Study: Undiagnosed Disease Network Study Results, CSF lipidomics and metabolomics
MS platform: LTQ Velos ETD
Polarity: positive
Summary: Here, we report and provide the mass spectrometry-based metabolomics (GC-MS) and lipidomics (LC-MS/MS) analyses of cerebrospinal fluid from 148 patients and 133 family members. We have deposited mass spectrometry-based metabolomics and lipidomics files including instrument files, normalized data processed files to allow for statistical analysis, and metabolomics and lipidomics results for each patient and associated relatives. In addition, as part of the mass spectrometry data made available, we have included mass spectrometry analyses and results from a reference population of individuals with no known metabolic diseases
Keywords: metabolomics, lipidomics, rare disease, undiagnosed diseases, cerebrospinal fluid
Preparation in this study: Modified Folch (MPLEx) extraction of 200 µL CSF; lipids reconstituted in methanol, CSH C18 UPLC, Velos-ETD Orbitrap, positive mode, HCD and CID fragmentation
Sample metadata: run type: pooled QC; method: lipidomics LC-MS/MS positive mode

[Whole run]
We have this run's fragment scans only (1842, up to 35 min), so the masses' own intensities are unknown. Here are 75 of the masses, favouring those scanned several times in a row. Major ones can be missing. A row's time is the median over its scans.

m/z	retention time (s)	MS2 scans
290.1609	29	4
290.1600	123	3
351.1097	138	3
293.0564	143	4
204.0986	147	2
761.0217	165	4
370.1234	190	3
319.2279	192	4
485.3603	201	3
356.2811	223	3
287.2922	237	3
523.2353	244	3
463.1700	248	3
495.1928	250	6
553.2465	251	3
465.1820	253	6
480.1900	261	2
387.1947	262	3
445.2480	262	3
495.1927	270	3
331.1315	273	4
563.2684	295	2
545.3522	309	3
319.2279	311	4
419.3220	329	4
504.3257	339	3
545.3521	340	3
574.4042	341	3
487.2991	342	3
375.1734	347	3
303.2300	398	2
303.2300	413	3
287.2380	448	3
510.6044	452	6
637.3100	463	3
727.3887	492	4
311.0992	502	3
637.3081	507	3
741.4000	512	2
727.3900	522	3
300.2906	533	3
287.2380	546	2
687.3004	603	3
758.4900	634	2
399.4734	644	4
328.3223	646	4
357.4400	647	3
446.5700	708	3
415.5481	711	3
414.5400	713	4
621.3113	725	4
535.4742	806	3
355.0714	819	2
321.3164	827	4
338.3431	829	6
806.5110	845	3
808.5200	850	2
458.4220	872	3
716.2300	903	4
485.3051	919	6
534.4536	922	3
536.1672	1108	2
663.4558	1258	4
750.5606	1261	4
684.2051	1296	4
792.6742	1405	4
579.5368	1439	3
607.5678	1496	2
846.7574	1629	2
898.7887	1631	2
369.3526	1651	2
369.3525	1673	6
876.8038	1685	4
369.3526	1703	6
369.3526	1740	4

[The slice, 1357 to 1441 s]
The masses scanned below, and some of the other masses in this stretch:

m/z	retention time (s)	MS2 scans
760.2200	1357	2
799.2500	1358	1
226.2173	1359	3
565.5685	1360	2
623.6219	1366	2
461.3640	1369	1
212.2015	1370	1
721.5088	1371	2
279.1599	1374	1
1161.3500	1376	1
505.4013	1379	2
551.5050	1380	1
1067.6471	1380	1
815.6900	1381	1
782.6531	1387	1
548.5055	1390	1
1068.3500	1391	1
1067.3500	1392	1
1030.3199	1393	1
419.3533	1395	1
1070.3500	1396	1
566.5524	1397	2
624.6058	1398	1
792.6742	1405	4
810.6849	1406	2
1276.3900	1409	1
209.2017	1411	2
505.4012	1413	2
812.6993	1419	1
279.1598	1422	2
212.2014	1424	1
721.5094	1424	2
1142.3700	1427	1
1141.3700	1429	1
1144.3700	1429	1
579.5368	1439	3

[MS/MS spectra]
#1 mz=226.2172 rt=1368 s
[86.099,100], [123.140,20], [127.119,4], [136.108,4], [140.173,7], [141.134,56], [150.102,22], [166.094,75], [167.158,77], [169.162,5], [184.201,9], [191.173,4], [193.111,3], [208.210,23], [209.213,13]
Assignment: Tentative composition C14H28NO+. This scan alone may not settle the call.

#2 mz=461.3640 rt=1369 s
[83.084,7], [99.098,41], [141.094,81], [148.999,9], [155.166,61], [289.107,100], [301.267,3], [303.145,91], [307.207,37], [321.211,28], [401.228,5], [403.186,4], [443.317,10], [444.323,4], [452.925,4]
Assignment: Tentative composition C29H49O4+. This scan alone may not settle the call. Much of the strong signal is not assigned to this ion.

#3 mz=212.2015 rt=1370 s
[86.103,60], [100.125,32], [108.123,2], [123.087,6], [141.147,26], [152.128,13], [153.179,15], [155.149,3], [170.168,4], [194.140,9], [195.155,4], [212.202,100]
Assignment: Tentative composition C13H26NO+.

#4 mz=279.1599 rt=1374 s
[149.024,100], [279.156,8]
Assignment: Likely formula C16H22O4 ([M+H]+, ion C16H23O4+). (p = 0.79).
Fragment ions: 149.024 = C8H5O3+

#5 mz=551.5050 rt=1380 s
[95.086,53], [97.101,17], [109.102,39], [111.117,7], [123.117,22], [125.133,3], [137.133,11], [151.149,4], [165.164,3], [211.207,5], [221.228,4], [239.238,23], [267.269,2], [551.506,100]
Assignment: Composition C35H67O4+; not identified further. (p = 1.00).
Fragment ions: 95.086 = C7H11+; 97.101 = C7H13+; 109.102 = C8H13+; 111.117 = C8H15+; 123.117 = C9H15+; 125.133 = C9H17+; 137.133 = C10H17+; 151.149 = C11H19+; 165.164 = C12H21+; 211.207 = C14H27O+; 221.228 = C16H29+; 239.238 = C16H31O+; 551.506 = C35H67O4+ precursor

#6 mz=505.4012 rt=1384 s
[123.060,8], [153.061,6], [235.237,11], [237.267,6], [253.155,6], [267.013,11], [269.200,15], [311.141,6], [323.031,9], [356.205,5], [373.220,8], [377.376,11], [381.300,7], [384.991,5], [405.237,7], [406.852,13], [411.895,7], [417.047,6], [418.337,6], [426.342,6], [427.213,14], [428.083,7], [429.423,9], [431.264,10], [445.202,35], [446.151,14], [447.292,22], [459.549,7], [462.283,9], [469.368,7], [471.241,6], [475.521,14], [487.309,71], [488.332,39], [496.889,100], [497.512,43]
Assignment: Tentative composition C30H53N2O4+. This scan alone may not settle the call.

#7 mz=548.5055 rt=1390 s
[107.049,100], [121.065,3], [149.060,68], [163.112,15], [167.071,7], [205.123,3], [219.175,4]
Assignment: [M+NH4]+ of C35H62O3; probably Irganox 1076, CCCCCCCCCCCCCCCCCCOC(=O)CCc1cc(C(C)(C)C)c(O)c(C(C)(C)C)c1 or a near isomer. (p = 0.82). Likely class: Fatty Acyls.
Fragment ions: 107.049 = C7H7O+; 149.060 = C9H9O2+; 163.112 = C11H15O+; 167.071 = C9H11O3+; 219.175 = C15H23O+

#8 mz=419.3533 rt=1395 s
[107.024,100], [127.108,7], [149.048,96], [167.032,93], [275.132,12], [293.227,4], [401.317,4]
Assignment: Tentative composition C27H47O3+. This scan alone may not settle the call. Much of the strong signal is not assigned to this ion.

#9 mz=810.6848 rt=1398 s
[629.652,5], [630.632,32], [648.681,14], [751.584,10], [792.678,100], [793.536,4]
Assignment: Likely the lipid HexCer 42:2;O2 (C48H91NO8, [M+H]+). (p = 0.82).
Fragment ions: 792.678 = C48H90NO7+ (loss of H2O)

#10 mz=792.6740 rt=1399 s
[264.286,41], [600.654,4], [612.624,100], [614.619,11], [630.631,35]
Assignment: A weak lead: HexCer 42:2;O2, C48H91NO8, [M+H-H2O]+. (p = 0.60).
Fragment ions: 612.624 = C43H80O+•

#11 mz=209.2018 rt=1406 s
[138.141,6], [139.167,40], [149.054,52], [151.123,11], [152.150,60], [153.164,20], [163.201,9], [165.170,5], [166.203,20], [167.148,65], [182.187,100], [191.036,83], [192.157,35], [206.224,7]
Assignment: Composition C13H25N2+; not identified further. This scan alone may not settle the call.

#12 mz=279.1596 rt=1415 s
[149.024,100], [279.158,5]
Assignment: Likely formula C16H22O4 ([M+H]+, ion C16H23O4+). (p = 0.78). Likely class: Benzene and substituted derivatives.
Fragment ions: 149.024 = C8H5O3+; 279.158 = C16H23O4+ precursor

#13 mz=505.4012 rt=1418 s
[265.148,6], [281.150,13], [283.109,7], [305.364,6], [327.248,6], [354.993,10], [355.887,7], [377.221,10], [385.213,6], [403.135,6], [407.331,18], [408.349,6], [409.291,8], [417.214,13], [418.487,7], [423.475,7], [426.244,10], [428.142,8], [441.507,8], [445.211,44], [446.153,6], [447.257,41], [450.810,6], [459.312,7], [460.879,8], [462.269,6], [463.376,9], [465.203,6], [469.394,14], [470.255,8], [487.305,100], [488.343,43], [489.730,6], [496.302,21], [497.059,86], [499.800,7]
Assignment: Tentative composition C30H53N2O4+. This scan alone may not settle the call.

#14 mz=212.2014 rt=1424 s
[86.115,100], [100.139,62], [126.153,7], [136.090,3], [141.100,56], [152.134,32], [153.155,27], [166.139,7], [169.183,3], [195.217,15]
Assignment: Tentative composition C13H26NO+.

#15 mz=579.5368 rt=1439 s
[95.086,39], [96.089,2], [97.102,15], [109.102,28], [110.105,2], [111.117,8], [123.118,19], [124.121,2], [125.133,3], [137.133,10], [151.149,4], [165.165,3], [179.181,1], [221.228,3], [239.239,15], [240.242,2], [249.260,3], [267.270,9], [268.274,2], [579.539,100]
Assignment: Tentative composition C37H71O4+.
Fragment ions: 95.086 = C7H11+; 97.102 = C7H13+; 109.102 = C8H13+; 111.117 = C8H15+; 123.118 = C9H15+; 125.133 = C9H17+; 137.133 = C10H17+; 151.149 = C11H19+; 165.165 = C12H21+; 221.228 = C16H29+; 239.239 = C16H31O+; 249.260 = C18H33+; 267.270 = C18H35O+; 579.539 = C37H71O4+ precursor

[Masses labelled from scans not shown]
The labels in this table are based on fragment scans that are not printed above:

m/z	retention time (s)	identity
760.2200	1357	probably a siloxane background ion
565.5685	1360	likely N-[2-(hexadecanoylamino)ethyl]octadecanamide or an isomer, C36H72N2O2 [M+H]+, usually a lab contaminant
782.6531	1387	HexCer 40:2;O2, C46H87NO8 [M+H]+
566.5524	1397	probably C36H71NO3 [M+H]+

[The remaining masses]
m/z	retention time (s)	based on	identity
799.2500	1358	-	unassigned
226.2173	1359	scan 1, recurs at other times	tentatively C14H28NO+ (perhaps background, or a peak's tail)
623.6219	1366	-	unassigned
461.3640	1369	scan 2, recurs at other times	tentatively C29H49O4+ (the spectrum may be mixed) (perhaps background, or a peak's tail)
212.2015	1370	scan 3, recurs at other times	tentatively C13H26NO+ (perhaps background, or a peak's tail)
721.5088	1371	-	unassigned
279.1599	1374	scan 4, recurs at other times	probably C16H22O4 [M+H]+ (perhaps background, or a peak's tail)
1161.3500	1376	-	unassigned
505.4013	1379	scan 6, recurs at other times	tentatively C30H53N2O4+ (perhaps background, or a peak's tail)
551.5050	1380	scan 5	C35H67O4+
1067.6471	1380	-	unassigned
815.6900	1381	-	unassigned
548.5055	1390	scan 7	likely Irganox 1076 or an isomer, C35H62O3 [M+NH4]+, usually a lab contaminant
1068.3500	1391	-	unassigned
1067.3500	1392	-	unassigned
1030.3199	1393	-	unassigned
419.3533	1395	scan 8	tentatively C27H47O3+ (the spectrum may be mixed)
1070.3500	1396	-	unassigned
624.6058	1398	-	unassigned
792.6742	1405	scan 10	tentatively HexCer 42:2;O2, C48H91NO8 [M+H-H2O]+
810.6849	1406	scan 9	likely HexCer 42:2;O2, C48H91NO8 [M+H]+
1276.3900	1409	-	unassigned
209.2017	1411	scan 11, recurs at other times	probably C13H25N2+ (perhaps background, or a peak's tail)
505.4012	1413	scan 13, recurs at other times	tentatively C30H53N2O4+ (perhaps background, or a peak's tail)
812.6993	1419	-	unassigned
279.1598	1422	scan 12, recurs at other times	probably C16H22O4 [M+H]+ (perhaps background, or a peak's tail)
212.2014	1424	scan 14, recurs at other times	tentatively C13H26NO+ (perhaps background, or a peak's tail)
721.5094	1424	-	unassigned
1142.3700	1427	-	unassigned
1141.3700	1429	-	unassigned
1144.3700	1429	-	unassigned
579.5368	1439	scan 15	tentatively C37H71O4+